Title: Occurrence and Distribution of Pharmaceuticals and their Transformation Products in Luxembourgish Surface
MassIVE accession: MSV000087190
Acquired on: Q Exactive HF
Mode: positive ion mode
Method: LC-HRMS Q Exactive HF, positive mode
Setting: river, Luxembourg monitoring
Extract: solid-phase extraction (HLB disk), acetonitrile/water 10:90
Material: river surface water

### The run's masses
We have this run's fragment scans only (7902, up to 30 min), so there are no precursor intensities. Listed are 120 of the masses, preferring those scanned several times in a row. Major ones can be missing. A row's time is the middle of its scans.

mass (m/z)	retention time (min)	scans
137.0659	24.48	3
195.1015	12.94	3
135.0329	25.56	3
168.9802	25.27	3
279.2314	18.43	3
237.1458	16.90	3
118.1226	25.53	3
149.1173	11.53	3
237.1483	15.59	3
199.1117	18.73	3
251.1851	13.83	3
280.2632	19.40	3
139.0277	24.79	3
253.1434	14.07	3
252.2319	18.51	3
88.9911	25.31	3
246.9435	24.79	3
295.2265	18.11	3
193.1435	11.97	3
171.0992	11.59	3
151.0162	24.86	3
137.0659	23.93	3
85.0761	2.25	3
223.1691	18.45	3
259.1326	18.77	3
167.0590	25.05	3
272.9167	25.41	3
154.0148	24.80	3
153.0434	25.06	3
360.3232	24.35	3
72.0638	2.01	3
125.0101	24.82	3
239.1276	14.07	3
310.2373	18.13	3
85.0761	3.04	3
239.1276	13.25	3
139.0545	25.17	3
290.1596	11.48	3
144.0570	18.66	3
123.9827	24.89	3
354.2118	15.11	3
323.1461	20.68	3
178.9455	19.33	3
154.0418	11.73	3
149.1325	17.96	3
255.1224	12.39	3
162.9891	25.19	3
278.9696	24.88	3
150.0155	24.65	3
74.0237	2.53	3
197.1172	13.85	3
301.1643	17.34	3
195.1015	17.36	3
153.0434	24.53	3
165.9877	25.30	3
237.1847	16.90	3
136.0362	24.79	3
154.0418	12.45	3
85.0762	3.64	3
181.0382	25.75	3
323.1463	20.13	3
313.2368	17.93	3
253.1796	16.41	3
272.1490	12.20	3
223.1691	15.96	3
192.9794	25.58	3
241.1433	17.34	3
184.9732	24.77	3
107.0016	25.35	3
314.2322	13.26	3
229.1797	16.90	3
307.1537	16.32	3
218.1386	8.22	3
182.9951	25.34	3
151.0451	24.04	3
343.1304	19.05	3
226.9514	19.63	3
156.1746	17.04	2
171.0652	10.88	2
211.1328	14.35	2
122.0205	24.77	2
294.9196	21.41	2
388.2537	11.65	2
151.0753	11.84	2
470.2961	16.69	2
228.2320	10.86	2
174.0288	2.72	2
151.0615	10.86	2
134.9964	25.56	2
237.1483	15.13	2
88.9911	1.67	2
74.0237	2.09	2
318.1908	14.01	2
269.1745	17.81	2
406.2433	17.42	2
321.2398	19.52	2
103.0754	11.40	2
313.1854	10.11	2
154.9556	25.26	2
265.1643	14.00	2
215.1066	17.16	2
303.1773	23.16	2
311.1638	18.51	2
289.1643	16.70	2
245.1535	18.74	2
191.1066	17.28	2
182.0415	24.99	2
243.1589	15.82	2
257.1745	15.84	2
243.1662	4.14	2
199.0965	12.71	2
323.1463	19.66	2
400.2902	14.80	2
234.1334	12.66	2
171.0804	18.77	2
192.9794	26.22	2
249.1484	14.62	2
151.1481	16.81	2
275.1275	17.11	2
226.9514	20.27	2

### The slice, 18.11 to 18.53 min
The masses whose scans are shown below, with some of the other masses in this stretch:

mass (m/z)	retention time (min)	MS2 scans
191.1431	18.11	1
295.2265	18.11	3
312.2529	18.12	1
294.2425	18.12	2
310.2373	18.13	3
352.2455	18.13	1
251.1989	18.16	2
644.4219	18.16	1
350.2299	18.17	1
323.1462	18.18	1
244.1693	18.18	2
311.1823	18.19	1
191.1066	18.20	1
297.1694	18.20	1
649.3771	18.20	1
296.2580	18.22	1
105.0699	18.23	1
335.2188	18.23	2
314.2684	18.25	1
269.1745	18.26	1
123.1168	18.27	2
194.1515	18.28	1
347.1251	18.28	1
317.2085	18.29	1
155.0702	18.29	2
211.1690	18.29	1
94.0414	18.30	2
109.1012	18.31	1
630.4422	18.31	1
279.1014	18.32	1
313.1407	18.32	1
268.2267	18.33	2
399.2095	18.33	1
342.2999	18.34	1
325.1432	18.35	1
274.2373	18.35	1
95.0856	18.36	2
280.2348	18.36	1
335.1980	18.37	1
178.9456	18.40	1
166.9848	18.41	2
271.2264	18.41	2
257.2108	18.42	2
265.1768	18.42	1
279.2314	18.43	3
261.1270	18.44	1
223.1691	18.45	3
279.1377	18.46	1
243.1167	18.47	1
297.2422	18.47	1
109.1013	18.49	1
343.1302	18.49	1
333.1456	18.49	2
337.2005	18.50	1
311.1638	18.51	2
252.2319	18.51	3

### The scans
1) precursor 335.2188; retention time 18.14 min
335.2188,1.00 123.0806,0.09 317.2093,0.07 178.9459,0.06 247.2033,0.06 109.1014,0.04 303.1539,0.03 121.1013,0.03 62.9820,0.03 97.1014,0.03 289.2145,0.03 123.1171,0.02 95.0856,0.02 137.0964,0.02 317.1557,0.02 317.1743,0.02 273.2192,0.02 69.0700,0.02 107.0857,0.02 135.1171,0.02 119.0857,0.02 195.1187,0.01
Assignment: Likely formula C18H32O4 ([M+Na]+, ion C18H32NaO4+).
Peak formulas, by exact mass: 335.2188 C18H32NaO4+ precursor; 317.2093 C18H30NaO3+ (H2O lost); 289.2145 C17H30NaO2+ (CH2O2 lost); 273.2192 C17H30NaO+ (CH2O3 lost); 247.2033 C15H28NaO+ (C3H4O3 lost); 137.0964 C9H13O+; 135.1171 C10H15+; 123.1171 C9H15+; 123.0806 C8H11O+; 121.1013 C9H13+; 119.0857 C9H11+; 109.1014 C8H13+; 107.0857 C8H11+; 97.1014 C7H13+; 95.0856 C7H11+; 69.0700 C5H9+

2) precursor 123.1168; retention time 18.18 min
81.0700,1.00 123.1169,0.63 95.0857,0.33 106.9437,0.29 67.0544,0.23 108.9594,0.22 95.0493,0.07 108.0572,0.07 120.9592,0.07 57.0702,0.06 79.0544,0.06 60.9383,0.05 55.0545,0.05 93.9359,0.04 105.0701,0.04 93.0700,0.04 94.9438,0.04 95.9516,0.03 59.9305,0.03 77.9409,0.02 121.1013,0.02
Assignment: Composition C9H15+; not identified further.
Peak formulas, by exact mass: 123.1169 C9H15+ precursor; 95.0857 C7H11+ (C2H4 lost); 81.0700 C6H9+ (C3H6 lost); 79.0544 C6H7+ (C3H8 lost); 67.0544 C5H7+ (C4H8 lost); 57.0702 C4H9+ (C5H6 lost); 55.0545 C4H7+ (C5H8 lost)

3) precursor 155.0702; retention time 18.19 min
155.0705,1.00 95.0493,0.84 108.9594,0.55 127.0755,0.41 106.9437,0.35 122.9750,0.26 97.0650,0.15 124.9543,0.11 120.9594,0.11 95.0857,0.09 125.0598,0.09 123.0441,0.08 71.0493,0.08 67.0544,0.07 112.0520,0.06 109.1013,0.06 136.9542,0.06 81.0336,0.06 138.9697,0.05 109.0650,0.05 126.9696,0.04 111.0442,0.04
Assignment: Composition C8H11O3+; not identified further.
Peak formulas, by exact mass: 155.0705 C8H11O3+ precursor; 127.0755 C7H11O2+ (CO lost); 125.0598 C7H9O2+ (CH2O lost); 123.0441 C7H7O2+ (CH4O lost); 111.0442 C6H7O2+ (C2H4O lost); 109.0650 C7H9O+ (CH2O2 lost); 97.0650 C6H9O+ (C2H2O2 lost); 95.0493 C6H7O+ (C2H4O2 lost); 81.0336 C5H5O+ (C3H6O2 lost); 71.0493 C4H7O+ (C4H4O2 lost); 67.0544 C5H7+ (C3H4O3 lost)

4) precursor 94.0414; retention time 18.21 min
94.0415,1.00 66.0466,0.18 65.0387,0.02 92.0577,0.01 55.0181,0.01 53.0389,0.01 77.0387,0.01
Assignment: Losses from the precursor: CO to 66.0466. Fragments with one fitting formula: 65.0387 C5H5+.

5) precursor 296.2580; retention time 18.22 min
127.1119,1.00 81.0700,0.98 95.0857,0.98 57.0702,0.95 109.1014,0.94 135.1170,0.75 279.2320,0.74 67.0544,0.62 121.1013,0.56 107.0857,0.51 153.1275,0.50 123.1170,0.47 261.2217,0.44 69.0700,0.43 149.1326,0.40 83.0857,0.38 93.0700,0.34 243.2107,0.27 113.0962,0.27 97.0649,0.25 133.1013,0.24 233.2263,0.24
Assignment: Composition C18H34NO2+; not identified further.
Peak formulas, by exact mass: 279.2320 C18H31O2+ (NH3 lost); 261.2217 C18H29O+ (H2O + NH3 lost); 243.2107 C18H27+ (2 H2O + NH3 lost); 233.2263 C17H29+ (CH5NO2 lost); 153.1275 C10H17O+; 149.1326 C11H17+; 135.1170 C10H15+; 133.1013 C10H13+; 127.1119 C8H15O+; 123.1170 C9H15+; 121.1013 C9H13+; 113.0962 C7H13O+; 109.1014 C8H13+; 107.0857 C8H11+; 97.0649 C6H9O+; 95.0857 C7H11+; 93.0700 C7H9+; 83.0857 C6H11+; 81.0700 C6H9+; 69.0700 C5H9+; 67.0544 C5H7+; 57.0702 C4H9+

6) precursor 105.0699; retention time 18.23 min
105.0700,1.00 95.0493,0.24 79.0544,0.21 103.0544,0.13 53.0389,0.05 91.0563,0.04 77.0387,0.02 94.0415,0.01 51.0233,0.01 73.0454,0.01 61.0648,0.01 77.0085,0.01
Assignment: Composition C8H9+; not identified further.

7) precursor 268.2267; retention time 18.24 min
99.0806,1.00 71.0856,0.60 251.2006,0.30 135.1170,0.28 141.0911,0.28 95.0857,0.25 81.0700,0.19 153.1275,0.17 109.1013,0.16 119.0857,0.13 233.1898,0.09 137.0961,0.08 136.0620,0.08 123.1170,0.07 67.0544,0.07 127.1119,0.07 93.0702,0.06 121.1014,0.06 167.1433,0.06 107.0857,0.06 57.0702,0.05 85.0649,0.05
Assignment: Composition C16H30NO2+; not identified further.
Peak formulas, by exact mass: 251.2006 C16H27O2+ (NH3 lost); 233.1898 C16H25O+ (H2O + NH3 lost); 167.1433 C11H19O+; 153.1275 C10H17O+; 141.0911 C8H13O2+; 137.0961 C9H13O+; 135.1170 C10H15+; 127.1119 C8H15O+; 123.1170 C9H15+; 121.1014 C9H13+; 119.0857 C9H11+; 109.1013 C8H13+; 107.0857 C8H11+; 99.0806 C6H11O+; 95.0857 C7H11+; 93.0702 C7H9+; 85.0649 C5H9O+; 81.0700 C6H9+; 71.0856 C5H11+; 67.0544 C5H7+; 57.0702 C4H9+

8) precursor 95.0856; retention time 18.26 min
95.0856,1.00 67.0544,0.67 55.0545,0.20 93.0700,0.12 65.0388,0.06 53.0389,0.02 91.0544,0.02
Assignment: Composition C7H11+; not identified further.
Peak formulas, by exact mass: 95.0856 C7H11+ precursor; 67.0544 C5H7+ (C2H4 lost); 65.0388 C5H5+ (C2H6 lost); 55.0545 C4H7+ (C3H4 lost)

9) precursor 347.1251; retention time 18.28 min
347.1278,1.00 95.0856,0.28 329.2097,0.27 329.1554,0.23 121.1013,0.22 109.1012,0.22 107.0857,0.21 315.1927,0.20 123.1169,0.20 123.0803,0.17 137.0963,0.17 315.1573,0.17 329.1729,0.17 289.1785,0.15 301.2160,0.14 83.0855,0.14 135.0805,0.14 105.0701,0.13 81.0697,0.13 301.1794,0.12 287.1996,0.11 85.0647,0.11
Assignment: Composition C20H20NaO4+; not identified further. This ion alone may not settle the call.
Peak formulas, by exact mass: 347.1278 C20H20NaO4+ precursor; 137.0963 C9H13O+; 135.0805 C9H11O+; 123.1169 C9H15+; 123.0803 C8H11O+; 121.1013 C9H13+; 109.1012 C8H13+; 107.0857 C8H11+; 105.0701 C8H9+; 95.0856 C7H11+; 85.0647 C5H9O+; 83.0855 C6H11+; 81.0697 C6H9+

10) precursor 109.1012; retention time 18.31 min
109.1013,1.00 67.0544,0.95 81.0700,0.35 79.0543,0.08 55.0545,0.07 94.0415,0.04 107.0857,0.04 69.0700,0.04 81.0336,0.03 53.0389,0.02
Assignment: Composition C8H13+; not identified further.
Peak formulas, by exact mass: 109.1013 C8H13+ precursor; 81.0700 C6H9+ (C2H4 lost); 79.0543 C6H7+ (C2H6 lost); 69.0700 C5H9+ (C3H4 lost); 67.0544 C5H7+ (C3H6 lost); 55.0545 C4H7+ (C4H6 lost)

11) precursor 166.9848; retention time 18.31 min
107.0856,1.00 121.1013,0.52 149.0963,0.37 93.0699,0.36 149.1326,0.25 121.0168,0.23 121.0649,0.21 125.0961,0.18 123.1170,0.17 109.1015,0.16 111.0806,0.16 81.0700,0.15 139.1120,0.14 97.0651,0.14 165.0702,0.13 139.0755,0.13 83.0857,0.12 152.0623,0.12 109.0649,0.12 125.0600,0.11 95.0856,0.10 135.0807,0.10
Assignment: Reads as inorganic or metal-containing ion. A better scan would help confirm this.

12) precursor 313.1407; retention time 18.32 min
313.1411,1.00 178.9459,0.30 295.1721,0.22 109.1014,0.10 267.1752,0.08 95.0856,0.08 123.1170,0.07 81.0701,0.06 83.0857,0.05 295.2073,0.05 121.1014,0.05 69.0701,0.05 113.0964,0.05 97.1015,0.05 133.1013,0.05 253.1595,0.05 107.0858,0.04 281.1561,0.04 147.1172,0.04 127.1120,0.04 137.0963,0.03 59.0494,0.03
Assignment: Composition C17H22NaO4+; not identified further. This ion alone may not settle the call.
Peak formulas, by exact mass: 313.1411 C17H22NaO4+ precursor; 147.1172 C11H15+; 137.0963 C9H13O+; 133.1013 C10H13+; 127.1120 C8H15O+; 123.1170 C9H15+; 121.1014 C9H13+; 113.0964 C7H13O+; 109.1014 C8H13+; 107.0858 C8H11+; 97.1015 C7H13+; 95.0856 C7H11+; 83.0857 C6H11+; 81.0701 C6H9+; 69.0701 C5H9+; 59.0494 C3H7O+

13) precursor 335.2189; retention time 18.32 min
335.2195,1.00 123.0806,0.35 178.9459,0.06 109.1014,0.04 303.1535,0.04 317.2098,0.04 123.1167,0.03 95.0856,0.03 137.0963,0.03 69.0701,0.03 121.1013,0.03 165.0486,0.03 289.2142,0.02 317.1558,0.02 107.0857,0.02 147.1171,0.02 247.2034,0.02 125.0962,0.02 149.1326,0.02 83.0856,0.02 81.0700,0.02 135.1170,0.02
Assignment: Likely formula C18H32O4 ([M+Na]+, ion C18H32NaO4+).
Peak formulas, by exact mass: 335.2195 C18H32NaO4+ precursor; 317.2098 C18H30NaO3+ (H2O lost); 289.2142 C17H30NaO2+ (CH2O2 lost); 247.2034 C15H28NaO+ (C3H4O3 lost); 149.1326 C11H17+; 147.1171 C11H15+; 137.0963 C9H13O+; 135.1170 C10H15+; 125.0962 C8H13O+; 123.1167 C9H15+; 123.0806 C8H11O+; 121.1013 C9H13+; 109.1014 C8H13+; 107.0857 C8H11+; 95.0856 C7H11+; 83.0856 C6H11+; 81.0700 C6H9+; 69.0701 C5H9+

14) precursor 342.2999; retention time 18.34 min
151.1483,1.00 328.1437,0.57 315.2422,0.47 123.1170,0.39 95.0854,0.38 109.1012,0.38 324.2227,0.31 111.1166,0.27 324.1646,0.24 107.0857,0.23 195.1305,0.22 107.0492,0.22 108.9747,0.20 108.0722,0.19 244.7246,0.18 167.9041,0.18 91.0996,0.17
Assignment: Composition C20H40NO3+; not identified further.
Peak formulas, by exact mass: 151.1483 C11H19+; 123.1170 C9H15+; 111.1166 C8H15+; 109.1012 C8H13+; 107.0857 C8H11+; 107.0492 C7H7O+; 95.0854 C7H11+

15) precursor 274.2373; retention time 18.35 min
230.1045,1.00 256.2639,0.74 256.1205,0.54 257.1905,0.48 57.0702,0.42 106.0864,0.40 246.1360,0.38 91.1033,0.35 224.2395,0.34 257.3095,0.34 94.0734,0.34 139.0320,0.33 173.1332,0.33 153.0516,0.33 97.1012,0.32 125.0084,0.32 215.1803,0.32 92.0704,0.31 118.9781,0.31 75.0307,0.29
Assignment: Best ion formula, uncertain: C15H32NO3+. This ion alone may not settle the call.

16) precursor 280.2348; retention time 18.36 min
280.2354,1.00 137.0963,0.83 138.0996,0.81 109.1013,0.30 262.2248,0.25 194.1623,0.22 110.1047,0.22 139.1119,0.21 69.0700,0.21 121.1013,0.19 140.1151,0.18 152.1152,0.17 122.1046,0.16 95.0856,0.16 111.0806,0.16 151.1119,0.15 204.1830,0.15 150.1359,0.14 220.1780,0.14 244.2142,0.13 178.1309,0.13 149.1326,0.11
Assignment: Losses from the precursor: H2O to 262.2248, 2 H2O to 244.2142. Fragments with one fitting formula: 69.0700 C5H9+.

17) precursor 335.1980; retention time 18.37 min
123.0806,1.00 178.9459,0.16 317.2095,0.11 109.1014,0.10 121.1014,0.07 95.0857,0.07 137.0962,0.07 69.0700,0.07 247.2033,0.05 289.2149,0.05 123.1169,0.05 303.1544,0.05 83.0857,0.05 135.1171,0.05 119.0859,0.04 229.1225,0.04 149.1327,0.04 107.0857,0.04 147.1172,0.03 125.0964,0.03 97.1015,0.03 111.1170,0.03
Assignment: Candidate ion formulas, none certain: C16H32O5P+ 0.17. Fragments with one fitting formula: 137.0962 C9H13O+, 123.1169 C9H15+, 123.0806 C8H11O+, 121.1014 C9H13+, 109.1014 C8H13+, 95.0857 C7H11+, 69.0700 C5H9+.

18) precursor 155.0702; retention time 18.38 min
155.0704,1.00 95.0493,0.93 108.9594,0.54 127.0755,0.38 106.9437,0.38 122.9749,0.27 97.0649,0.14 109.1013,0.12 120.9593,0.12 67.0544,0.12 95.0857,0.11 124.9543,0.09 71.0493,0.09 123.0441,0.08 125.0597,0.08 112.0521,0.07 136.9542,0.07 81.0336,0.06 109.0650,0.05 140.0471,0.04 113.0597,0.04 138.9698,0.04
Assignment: Composition C8H11O3+; not identified further.
Peak formulas, by exact mass: 155.0704 C8H11O3+ precursor; 127.0755 C7H11O2+ (CO lost); 125.0597 C7H9O2+ (CH2O lost); 123.0441 C7H7O2+ (CH4O lost); 113.0597 C6H9O2+ (C2H2O lost); 109.0650 C7H9O+ (CH2O2 lost); 97.0649 C6H9O+ (C2H2O2 lost); 95.0493 C6H7O+ (C2H4O2 lost); 81.0336 C5H5O+ (C3H6O2 lost); 71.0493 C4H7O+ (C4H4O2 lost); 67.0544 C5H7+ (C3H4O3 lost)

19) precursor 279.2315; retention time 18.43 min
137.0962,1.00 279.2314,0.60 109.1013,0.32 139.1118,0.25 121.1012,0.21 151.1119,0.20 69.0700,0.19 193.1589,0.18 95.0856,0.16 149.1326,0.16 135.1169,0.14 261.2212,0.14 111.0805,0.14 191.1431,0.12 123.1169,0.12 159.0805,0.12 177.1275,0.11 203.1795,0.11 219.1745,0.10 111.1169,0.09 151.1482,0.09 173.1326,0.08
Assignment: Composition C18H31O2+; not identified further.
Peak formulas, by exact mass: 279.2314 C18H31O2+ precursor; 261.2212 C18H29O+ (H2O lost); 219.1745 C15H23O+ (C3H8O lost); 203.1795 C15H23+ (C3H8O2 lost); 193.1589 C13H21O+ (C5H10O lost); 191.1431 C13H19O+ (C5H12O lost); 177.1275 C12H17O+; 151.1482 C11H19+; 151.1119 C10H15O+; 149.1326 C11H17+; 139.1118 C9H15O+; 137.0962 C9H13O+; 135.1169 C10H15+; 123.1169 C9H15+; 121.1012 C9H13+; 111.1169 C8H15+; 111.0805 C7H11O+; 109.1013 C8H13+; 95.0856 C7H11+; 69.0700 C5H9+

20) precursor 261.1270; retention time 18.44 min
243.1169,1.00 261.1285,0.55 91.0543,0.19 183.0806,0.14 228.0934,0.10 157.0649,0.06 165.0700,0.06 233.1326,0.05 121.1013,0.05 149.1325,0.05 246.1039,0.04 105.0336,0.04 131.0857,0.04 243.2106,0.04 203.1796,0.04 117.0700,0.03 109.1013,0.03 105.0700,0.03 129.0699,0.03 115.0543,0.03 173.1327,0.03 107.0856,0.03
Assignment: Composition C19H17O+; not identified further.
Peak formulas, by exact mass: 261.1285 C19H17O+ precursor; 243.1169 C19H15+ (H2O lost); 233.1326 C18H17+ (CO lost); 183.0806 C13H11O+ (C6H6 lost); 165.0700 C13H9+ (C6H8O lost); 157.0649 C11H9O+; 105.0336 C7H5O+; 91.0543 C7H7+

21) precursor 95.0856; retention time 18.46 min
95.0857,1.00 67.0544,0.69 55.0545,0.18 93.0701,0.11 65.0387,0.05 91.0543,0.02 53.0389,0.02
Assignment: Composition C7H11+; not identified further.
Peak formulas, by exact mass: 95.0857 C7H11+ precursor; 67.0544 C5H7+ (C2H4 lost); 65.0387 C5H5+ (C2H6 lost); 55.0545 C4H7+ (C3H4 lost)

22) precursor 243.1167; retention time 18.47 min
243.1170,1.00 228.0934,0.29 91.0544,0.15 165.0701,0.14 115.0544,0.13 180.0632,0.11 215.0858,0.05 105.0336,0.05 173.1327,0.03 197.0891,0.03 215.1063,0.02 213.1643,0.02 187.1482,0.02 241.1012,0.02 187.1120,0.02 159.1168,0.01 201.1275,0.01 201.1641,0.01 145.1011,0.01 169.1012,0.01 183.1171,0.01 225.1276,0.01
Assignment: Composition C19H15+; not identified further.
Peak formulas, by exact mass: 243.1170 C19H15+ precursor; 228.0934 C18H12+•; 215.0858 C17H11+ (C2H4 lost); 165.0701 C13H9+ (C6H6 lost); 115.0544 C9H7+; 91.0544 C7H7+
Possible structures for C19H16O [M+H-H2O]+ (probability): 1-naphthalen-1-yl-3-phenylprop-2-en-1-ol, OC(C=Cc1ccccc1)c1cccc2ccccc12 (8%); 3-naphthalen-2-yl-1-phenylprop-2-en-1-ol, OC(C=Cc1ccc2ccccc2c1)c1ccccc1 (6%); 1-naphthalen-2-yl-3-phenylprop-2-en-1-ol, OC(C=Cc1ccccc1)c1ccc2ccccc2c1 (5%); none of these (81%)

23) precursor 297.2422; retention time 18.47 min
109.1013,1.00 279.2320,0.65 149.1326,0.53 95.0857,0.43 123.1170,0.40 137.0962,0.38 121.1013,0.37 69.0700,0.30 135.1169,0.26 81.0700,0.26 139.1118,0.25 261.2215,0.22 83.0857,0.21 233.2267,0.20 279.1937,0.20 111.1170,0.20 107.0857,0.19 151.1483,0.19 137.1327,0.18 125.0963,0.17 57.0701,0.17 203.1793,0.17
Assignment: Composition C18H33O3+; not identified further.
Peak formulas, by exact mass: 279.2320 C18H31O2+ (H2O lost); 261.2215 C18H29O+ (2 H2O lost); 233.2267 C17H29+ (CH2O2 + H2O lost); 203.1793 C15H23+; 151.1483 C11H19+; 149.1326 C11H17+; 139.1118 C9H15O+; 137.1327 C10H17+; 137.0962 C9H13O+; 135.1169 C10H15+; 125.0963 C8H13O+; 123.1170 C9H15+; 121.1013 C9H13+; 111.1170 C8H15+; 109.1013 C8H13+; 107.0857 C8H11+; 95.0857 C7H11+; 83.0857 C6H11+; 81.0700 C6H9+; 69.0700 C5H9+; 57.0701 C4H9+

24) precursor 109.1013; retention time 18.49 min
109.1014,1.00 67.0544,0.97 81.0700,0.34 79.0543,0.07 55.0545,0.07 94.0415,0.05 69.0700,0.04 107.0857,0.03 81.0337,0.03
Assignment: Composition C8H13+; not identified further.
Peak formulas, by exact mass: 109.1014 C8H13+ precursor; 81.0700 C6H9+ (C2H4 lost); 79.0543 C6H7+ (C2H6 lost); 69.0700 C5H9+ (C3H4 lost); 67.0544 C5H7+ (C3H6 lost); 55.0545 C4H7+ (C4H6 lost)

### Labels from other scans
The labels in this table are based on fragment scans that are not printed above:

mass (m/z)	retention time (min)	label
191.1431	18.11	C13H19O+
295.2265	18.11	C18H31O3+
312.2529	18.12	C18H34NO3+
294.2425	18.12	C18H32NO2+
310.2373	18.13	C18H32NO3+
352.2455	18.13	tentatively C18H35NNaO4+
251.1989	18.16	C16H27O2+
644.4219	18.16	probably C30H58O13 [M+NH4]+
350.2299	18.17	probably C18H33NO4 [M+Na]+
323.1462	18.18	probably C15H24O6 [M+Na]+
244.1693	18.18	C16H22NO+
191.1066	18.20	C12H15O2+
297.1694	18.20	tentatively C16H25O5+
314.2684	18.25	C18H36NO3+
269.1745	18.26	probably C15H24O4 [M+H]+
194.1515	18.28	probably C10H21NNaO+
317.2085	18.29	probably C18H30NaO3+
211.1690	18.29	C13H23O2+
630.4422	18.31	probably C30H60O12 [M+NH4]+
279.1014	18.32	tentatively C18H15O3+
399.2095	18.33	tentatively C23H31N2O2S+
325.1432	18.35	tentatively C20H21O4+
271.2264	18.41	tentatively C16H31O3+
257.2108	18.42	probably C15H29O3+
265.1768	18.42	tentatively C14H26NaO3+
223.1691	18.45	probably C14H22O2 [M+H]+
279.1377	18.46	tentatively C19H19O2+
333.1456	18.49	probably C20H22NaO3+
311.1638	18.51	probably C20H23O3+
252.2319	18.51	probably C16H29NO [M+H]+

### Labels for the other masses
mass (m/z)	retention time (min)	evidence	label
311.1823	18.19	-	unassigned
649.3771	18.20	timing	probably [M+Na]+ of the molecule that gives 644.4219 (C30H58O13)
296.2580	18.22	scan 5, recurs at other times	C18H34NO2+ (perhaps background, or a peak's tail)
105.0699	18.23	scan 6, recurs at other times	probably C8H9+ (perhaps background, or a peak's tail)
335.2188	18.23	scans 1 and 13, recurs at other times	probably C18H32O4 [M+Na]+ (perhaps background, or a peak's tail)
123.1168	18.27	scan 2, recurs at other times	C9H15+ (perhaps background, or a peak's tail)
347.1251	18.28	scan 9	probably C20H20NaO4+
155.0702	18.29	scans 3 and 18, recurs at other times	C8H11O3+ (perhaps background, or a peak's tail)
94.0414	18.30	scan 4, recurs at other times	unassigned (perhaps background, or a peak's tail)
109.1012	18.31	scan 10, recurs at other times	C8H13+ (perhaps background, or a peak's tail)
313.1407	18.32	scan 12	probably C17H22NaO4+
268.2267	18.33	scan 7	C16H30NO2+
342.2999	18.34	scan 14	C20H40NO3+
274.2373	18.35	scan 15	tentatively C15H32NO3+
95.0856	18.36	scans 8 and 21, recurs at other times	C7H11+ (perhaps background, or a peak's tail)
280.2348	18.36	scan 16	unassigned
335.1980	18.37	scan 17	unassigned
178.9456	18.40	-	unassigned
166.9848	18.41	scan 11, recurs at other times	probably an inorganic or metal-containing ion (perhaps background, or a peak's tail)
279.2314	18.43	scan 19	C18H31O2+
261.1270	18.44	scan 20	C19H17O+
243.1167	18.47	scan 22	C19H15+
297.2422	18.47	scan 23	C18H33O3+
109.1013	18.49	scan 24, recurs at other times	C8H13+ (perhaps background, or a peak's tail)
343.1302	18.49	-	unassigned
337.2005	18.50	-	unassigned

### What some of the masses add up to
- At 18.16 min, 2 masses probably come from one molecule, C30H58O13: 644.4219 [M+NH4]+ and 649.3771 [M+Na]+.